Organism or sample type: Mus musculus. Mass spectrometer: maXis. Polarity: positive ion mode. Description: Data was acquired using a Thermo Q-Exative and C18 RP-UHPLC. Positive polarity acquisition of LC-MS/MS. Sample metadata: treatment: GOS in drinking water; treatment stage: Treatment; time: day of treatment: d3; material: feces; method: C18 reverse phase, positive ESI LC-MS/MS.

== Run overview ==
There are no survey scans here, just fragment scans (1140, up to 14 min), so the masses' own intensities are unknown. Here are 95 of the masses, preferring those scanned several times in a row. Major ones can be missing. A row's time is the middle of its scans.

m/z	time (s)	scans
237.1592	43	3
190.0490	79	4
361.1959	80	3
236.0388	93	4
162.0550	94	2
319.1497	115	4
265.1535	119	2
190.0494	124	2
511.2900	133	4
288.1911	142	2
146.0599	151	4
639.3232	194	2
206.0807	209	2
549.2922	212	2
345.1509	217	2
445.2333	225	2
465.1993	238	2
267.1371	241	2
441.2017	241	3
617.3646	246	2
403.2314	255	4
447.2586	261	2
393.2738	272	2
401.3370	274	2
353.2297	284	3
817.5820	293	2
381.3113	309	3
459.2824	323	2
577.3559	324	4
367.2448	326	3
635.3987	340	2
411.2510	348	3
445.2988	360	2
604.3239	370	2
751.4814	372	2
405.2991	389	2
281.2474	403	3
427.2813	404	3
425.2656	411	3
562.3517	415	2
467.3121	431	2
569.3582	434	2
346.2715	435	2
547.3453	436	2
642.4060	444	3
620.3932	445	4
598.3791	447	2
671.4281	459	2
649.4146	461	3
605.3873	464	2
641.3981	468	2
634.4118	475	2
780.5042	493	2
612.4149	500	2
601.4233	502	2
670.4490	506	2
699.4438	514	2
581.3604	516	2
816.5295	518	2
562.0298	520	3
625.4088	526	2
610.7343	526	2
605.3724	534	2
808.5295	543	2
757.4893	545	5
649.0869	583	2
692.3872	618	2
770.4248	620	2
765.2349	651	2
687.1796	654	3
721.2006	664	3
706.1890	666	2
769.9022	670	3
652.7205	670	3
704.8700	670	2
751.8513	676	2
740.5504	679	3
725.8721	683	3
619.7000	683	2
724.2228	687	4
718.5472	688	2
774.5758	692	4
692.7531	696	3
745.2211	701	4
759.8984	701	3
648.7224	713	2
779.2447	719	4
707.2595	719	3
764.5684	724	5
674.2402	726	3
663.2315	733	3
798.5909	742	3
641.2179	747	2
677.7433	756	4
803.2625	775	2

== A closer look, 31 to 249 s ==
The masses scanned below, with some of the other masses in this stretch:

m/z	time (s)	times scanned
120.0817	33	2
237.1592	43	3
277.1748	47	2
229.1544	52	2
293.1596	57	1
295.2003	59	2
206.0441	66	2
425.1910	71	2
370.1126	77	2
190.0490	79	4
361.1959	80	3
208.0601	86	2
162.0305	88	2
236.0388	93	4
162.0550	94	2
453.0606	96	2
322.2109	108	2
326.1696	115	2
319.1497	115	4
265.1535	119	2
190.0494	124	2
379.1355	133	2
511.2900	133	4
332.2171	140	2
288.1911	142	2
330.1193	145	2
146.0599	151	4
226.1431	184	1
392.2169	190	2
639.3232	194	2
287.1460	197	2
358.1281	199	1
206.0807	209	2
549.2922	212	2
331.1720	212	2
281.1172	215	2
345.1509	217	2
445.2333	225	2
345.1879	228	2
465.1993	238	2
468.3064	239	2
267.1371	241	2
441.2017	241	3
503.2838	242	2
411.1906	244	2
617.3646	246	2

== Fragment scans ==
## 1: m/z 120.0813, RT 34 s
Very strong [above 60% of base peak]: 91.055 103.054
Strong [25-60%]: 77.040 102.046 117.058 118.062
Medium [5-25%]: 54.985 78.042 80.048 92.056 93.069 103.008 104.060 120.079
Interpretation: Ion formula C8H10N+; adduct and structure open. Estimated probability 1.00.
Peak assignments: 77.040 C6H5+ loss of C2H5N; 80.048 C5H6N+ loss of C3H4; 91.055 C7H7+ loss of CH3N; 93.069 C7H9+ loss of HCN; 103.054 C8H7+ loss of NH3

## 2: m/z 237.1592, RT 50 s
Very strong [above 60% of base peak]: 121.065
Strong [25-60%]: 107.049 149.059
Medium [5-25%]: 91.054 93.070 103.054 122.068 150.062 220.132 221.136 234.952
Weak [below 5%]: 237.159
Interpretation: C13H21N2O2+; most likely C13H20N2O2 as [M+H]+. No structure assigned. Estimated probability 0.97. Likely class: Benzene and substituted derivatives.
Peak assignments: 91.054 C7H7+; 93.070 C7H9+; 103.054 C8H7+; 107.049 C7H7O+; 121.065 C8H9O+; 149.059 C9H9O2+ loss of C4H12N2; 220.132 C13H18NO2+ loss of NH3; 237.159 precursor
Ranked candidates for C13H20N2O2 [M+H]+: NCCCCNC(=O)CCc1cccc(O)c1 (in silico) (17%); N-(4-aminobutyl)-3-(2-hydroxyphenyl)propanamide, NCCCCNC(=O)CCc1ccccc1O (5%); something else (78%)

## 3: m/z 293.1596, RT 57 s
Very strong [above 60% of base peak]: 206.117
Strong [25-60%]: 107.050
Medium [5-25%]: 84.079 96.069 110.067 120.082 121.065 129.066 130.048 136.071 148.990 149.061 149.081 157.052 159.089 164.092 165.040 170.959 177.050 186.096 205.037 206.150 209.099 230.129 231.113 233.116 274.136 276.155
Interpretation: Small ions: 120.082 C8H10N+, 107.050 C7H7O+. No confident formula. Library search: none.

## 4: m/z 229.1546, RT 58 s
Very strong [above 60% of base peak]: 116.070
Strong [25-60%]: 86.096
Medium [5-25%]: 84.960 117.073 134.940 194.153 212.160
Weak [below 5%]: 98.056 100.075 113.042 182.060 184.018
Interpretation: C11H21N2O3+; most likely C11H20N2O3 as [M+H]+. No structure assigned. Estimated probability 0.91. Likely class: Carboxylic acids and derivatives.
Peak assignments: 86.096 C5H12N+; 100.075 C5H10NO+; 116.070 C5H10NO2+

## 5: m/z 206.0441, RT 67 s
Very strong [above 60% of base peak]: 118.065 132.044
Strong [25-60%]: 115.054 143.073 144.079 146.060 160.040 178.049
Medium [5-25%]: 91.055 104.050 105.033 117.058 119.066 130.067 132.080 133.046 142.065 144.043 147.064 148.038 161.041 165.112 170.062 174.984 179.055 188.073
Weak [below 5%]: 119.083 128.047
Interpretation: C10H8NO4+; most likely C10H7NO4 as [M+H]+. No structure assigned. Estimated probability 0.98.
Peak assignments: 91.055 C7H7+; 104.050 C7H6N+; 105.033 C7H5O+; 115.054 C9H7+ loss of CHNO4; 118.065 C8H8N+ loss of C2O4; 132.044 C8H6NO+ loss of C2H2O3; 144.043 C9H6NO+ loss of CH2O3; 148.038 C8H6NO2+ loss of C2H2O2; 160.040 C9H6NO2+ loss of CH2O2; 178.049 C9H8NO3+ loss of CO
Ranked candidates for C10H7NO4 [M+H]+: xanthurenic acid, O=C(O)c1cc(O)c2cccc(O)c2n1 (23%); 3-hydroxykynurenic acid, O=C(O)c1[nH]c2ccccc2c(=O)c1O (3%); something else (74%)

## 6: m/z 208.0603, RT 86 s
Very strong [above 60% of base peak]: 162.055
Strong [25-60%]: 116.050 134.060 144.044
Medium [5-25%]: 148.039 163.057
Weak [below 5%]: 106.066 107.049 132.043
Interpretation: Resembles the [M+H]+ spectrum of 2-oxo-1,2,3,4-tetrahydroquinoline-4-carboxylic acid (O=C1CC(C(=O)O)c2ccccc2N1, m/z 192.0655); the precursor differs by +O. Ion C10H10NO4+, neutral C10H9NO4. Treat the relationship as a lead only.
Peak assignments: 107.049 C7H7O+; 134.060 C8H8NO+ loss of C2H2O3; 144.044 C9H6NO+ loss of CH2O2 + H2O; 148.039 C8H6NO2+ loss of C2H4O2; 162.055 C9H8NO2+ loss of CH2O2

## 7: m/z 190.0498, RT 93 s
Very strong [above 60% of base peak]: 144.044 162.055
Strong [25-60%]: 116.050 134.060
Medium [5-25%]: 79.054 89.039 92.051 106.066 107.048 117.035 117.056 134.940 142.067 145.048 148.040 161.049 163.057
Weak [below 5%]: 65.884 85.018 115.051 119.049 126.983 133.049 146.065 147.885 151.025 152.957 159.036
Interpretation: Ion formula C10H8NO3+; adduct and structure open. Estimated probability 1.00.
Peak assignments: 89.039 C7H5+; 106.066 C7H8N+ loss of C3O3; 116.050 C8H6N+ loss of C2H2O3; 119.049 C8H7O+ loss of C2HNO2; 134.060 C8H8NO+ loss of C2O2; 144.044 C9H6NO+ loss of CH2O2; 148.040 C8H6NO2+ loss of C2H2O; 162.055 C9H8NO2+ loss of CO

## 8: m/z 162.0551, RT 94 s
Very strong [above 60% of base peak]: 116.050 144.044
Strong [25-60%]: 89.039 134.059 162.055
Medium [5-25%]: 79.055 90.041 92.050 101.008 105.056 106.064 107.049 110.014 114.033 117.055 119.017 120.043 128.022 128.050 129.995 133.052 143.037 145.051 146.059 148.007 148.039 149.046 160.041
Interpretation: Ion formula C9H8NO2+; adduct and structure open. Estimated probability 1.00. Likely class: Quinolines and derivatives.
Peak assignments: 79.055 C6H7+ loss of C3HNO2; 89.039 C7H5+ loss of C2H3NO2; 92.050 C6H6N+ loss of C3H2O2; 106.064 C7H8N+ loss of C2O2; 107.049 C7H7O+ loss of C2HNO; 116.050 C8H6N+ loss of CH2O2; 134.059 C8H8NO+ loss of CO; 144.044 C9H6NO+ loss of H2O; 148.039 C8H6NO2+ loss of CH2; 162.055 precursor

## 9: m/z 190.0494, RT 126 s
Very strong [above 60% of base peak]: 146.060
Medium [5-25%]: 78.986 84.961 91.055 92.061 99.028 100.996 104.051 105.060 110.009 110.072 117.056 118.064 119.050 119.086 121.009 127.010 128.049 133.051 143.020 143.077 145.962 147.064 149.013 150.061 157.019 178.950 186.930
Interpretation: C10H8NO3+; most likely C10H7NO3 as [M+H]+. No structure assigned. Estimated probability 0.93.
Peak assignments: 91.055 C7H7+ loss of C3HNO3; 118.064 C8H8N+ loss of C2O3; 119.050 C8H7O+ loss of C2HNO2; 128.049 C9H6N+ loss of CH2O3; 146.060 C9H8NO+ loss of CO2
Ranked candidates for C10H7NO3 [M+H]+: O=C(O)c1ccc(O)c2ncccc12 (12%); something else (88%)

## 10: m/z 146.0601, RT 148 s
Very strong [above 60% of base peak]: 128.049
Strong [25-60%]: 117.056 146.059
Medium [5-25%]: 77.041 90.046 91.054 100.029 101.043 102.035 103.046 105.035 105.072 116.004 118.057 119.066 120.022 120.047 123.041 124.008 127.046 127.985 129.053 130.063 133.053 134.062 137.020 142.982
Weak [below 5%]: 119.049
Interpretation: Ion formula C9H8NO+; adduct and structure open. Possibly formed in the source. Estimated probability 1.00.
Peak assignments: 91.054 C7H7+ loss of C2HNO; 119.049 C8H7O+ loss of HCN; 128.049 C9H6N+ loss of H2O; 146.059 precursor

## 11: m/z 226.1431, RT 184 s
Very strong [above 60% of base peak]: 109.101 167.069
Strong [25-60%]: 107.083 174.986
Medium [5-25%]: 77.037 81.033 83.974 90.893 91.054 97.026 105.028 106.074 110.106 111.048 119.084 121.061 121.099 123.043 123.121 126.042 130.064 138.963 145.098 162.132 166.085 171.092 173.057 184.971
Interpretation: Ion formula probably C12H20NO3+. Some main peaks are unassigned, so the spectrum may be mixed.

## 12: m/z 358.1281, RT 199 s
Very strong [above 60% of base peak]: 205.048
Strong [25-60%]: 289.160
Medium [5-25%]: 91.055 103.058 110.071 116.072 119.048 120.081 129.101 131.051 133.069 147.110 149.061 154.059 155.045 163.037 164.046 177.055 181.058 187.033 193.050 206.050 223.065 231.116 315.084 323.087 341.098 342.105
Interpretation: Ion formula probably C19H20NO6+. Estimated probability 0.54.
Peak assignments: 91.055 C7H7+; 116.072 C5H10NO2+; 119.048 C8H7O+; 120.081 C8H10N+; 177.055 C10H9O3+; 193.050 C10H9O4+; 205.048 C11H9O4+; 231.116 C18H15+; 315.084 C17H15O6+ loss of C2H5N

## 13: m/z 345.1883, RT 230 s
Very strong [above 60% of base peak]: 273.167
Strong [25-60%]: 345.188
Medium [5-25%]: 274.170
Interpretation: C15H30NaO7+; most likely C15H30O7 as [M+Na]+. No structure assigned. Estimated probability 0.98.
Peak assignments: 273.167 C12H26NaO5+ loss of C3H4O2; 345.188 precursor
Ranked candidates for C15H30O7 [M+Na]+: CC(O)COC(C)COC(C)COC(C)COCCC(=O)O (22%); CC(O)COC(C)COC(C)COC(C)COC(C)C(=O)O (in silico) (12%); CCCCOCCOCCOCCOCCOCCC(=O)O (7%); something else (59%)

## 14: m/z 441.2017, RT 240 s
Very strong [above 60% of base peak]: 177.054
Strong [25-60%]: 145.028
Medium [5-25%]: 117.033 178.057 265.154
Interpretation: Formula C24H28N2O6, ion [M+H]+. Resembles Diferuloyl putrescine (COc1cc(C=CC(=O)NCCCCNC(=O)C=Cc2ccc(O)c(OC)c2)ccc1O) but not peak for peak; possibly an isomer. Belongs to Benzenoids / Phenols.
Peak assignments: 117.033 C8H5O+; 145.028 C9H5O2+; 177.054 C10H9O3+; 265.154 C14H21N2O3+

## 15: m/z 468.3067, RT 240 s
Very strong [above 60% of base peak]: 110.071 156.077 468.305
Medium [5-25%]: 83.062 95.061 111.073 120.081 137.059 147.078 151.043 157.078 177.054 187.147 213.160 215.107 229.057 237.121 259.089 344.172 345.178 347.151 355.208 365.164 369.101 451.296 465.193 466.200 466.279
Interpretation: Ion formula probably C24H42N3O6+. Estimated probability 0.54. Likely class: Carboxylic acids and derivatives.
Peak assignments: 95.061 C5H7N2+; 110.071 C5H8N3+; 120.081 C8H10N+; 137.059 C8H9O2+; 147.078 C5H11N2O3+; 156.077 C6H10N3O2+; 177.054 C10H9O3+; 187.147 C14H19+; 213.160 C11H21N2O2+; 215.107 C14H15O2+; 468.305 precursor

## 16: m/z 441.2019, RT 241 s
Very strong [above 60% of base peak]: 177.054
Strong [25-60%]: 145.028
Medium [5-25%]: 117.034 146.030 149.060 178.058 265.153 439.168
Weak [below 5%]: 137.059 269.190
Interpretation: [M+H]+ of C24H28N2O6, probably Diferuloyl putrescine, COc1cc(C=CC(=O)NCCCCNC(=O)C=Cc2ccc(O)c(OC)c2)ccc1O. Estimated probability 0.79. Likely class: Cinnamic acids and derivatives.
Peak assignments: 117.034 C8H5O+; 137.059 C8H9O2+; 145.028 C9H5O2+; 149.060 C9H9O2+ (piece *C=Cc1ccc(O)c(OC)c1); 177.054 C10H9O3+ feruloyl acylium; 265.153 C14H21N2O3+ (piece *NCCCCNC(=O)C=Cc1ccc(O)c(OC)c1); 269.190 C19H25O+
Ranked candidates for C24H28N2O6 [M+H]+: Diferuloyl putrescine, COc1cc(C=CC(=O)NCCCCNC(=O)C=Cc2ccc(O)c(OC)c2)ccc1O (79%); something else (21%)

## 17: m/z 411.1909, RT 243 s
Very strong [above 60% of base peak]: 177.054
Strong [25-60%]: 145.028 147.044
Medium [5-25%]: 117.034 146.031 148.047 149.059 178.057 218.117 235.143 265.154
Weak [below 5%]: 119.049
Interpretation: [M+H]+ of C23H26N2O5, probably COc1cc(C=CC(=O)NCCCCNC(=O)C=Cc2ccc(O)cc2)ccc1O. Estimated probability 0.72. Likely class: Cinnamic acids and derivatives.
Peak assignments: 117.034 C8H5O+; 119.049 C8H7O+ (piece *C=Cc1ccc(O)cc1); 145.028 C9H5O2+; 147.044 C9H7O2+ coumaroyl acylium; 149.059 C9H9O2+; 177.054 C10H9O3+ feruloyl acylium; 218.117 C13H16NO2+ (piece *CCCCNC(=O)C=Cc1ccc(O)cc1); 235.143 C13H19N2O2+ (piece *NCCCCNC(=O)C=Cc1ccc(O)cc1); 265.154 C14H21N2O3+
Ranked candidates for C23H26N2O5 [M+H]+: COc1cc(C=CC(=O)NCCCCNC(=O)C=Cc2ccc(O)cc2)ccc1O (72%); Coumaroyl feruloylputrescine, COc1cc(C=CC(=O)N(CCCCN)C(=O)C=Cc2ccc(O)cc2)ccc1O (4%); something else (24%)

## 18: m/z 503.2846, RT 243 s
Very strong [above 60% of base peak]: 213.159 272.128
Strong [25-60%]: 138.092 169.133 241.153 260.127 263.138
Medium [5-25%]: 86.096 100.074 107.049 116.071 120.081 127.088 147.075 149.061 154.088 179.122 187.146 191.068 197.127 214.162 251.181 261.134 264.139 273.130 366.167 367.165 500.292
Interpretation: C26H39N4O6+; most likely C26H38N4O6 as [M+H]+. No structure assigned. This scan alone may not settle the call. Estimated probability 0.88.
Peak assignments: 86.096 C5H12N+; 107.049 C7H7O+; 116.071 C5H10NO2+; 120.081 C8H10N+; 138.092 C8H12NO+; 147.075 C5H11N2O3+; 169.133 C9H17N2O+; 191.068 C6H11N2O5+; 197.127 C10H17N2O2+; 213.159 C11H21N2O2+; 241.153 C12H21N2O3+; 251.181 C19H23+; 263.138 C14H19N2O3+; 272.128 C16H18NO3+; 366.167 C17H24N3O6+

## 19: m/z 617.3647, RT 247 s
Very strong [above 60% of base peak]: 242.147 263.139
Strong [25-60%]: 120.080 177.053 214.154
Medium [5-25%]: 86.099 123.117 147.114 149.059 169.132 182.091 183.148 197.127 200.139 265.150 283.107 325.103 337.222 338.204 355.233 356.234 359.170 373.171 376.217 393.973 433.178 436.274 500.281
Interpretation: C31H49N6O7+; most likely C31H48N6O7 as [M+H]+. No structure assigned. Estimated probability 0.91. Likely class: Polypeptides. This scan alone may not settle the call.
Peak assignments: 120.080 C8H10N+; 123.117 C9H15+; 149.059 C9H9O2+; 177.053 C6H5N6O+; 183.148 C10H19N2O+; 200.139 C9H18N3O2+; 242.147 C6H20N5O5+; 263.139 C14H19N2O3+; 265.150 C9H21N4O5+; 283.107 C16H15N2O3+; 338.204 C12H28N5O6+; 356.234 C21H30N3O2+; 373.171 C15H25N4O7+; 376.217 C15H30N5O6+

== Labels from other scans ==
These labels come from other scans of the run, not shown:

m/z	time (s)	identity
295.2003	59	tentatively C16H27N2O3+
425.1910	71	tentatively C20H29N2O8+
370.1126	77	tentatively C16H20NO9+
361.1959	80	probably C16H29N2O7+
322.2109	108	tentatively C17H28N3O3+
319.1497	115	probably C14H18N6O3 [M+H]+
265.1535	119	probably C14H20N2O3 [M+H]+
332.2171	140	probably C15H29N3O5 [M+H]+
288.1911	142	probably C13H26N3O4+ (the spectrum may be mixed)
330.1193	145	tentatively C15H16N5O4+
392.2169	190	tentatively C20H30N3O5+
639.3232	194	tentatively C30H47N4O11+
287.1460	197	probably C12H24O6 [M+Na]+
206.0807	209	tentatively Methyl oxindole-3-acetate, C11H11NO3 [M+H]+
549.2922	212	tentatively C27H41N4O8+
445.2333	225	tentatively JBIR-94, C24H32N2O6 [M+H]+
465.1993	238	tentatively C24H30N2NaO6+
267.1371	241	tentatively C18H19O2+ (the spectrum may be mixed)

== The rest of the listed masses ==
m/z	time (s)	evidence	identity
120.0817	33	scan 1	C8H10N+
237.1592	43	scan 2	probably C13H20N2O2 [M+H]+
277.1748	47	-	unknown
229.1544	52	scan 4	probably C11H20N2O3 [M+H]+
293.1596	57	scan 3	unknown
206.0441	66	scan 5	probably C10H7NO4 [M+H]+
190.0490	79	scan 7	C10H8NO3+
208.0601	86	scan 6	probably C10H9NO4 [M+H]+
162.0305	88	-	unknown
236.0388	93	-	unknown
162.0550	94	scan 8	C9H8NO2+
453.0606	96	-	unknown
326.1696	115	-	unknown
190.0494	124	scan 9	probably C10H7NO3 [M+H]+
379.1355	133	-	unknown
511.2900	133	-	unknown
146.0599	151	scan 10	C9H8NO+
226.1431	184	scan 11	tentatively C12H20NO3+ (the spectrum may be mixed)
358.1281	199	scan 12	tentatively C19H20NO6+
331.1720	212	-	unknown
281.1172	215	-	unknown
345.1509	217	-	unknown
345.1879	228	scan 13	probably C15H30O7 [M+Na]+, in a PEG-type series, so probably a contaminant
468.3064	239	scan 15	tentatively C24H42N3O6+
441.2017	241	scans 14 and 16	likely Diferuloyl putrescine, C24H28N2O6 [M+H]+
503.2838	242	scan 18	probably C26H38N4O6 [M+H]+
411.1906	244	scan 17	likely COc1cc(C=CC(=O)NCCCCNC(=O)C=Cc2ccc(O)cc2)ccc1O, C23H26N2O5 [M+H]+
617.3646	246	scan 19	probably C31H48N6O7 [M+H]+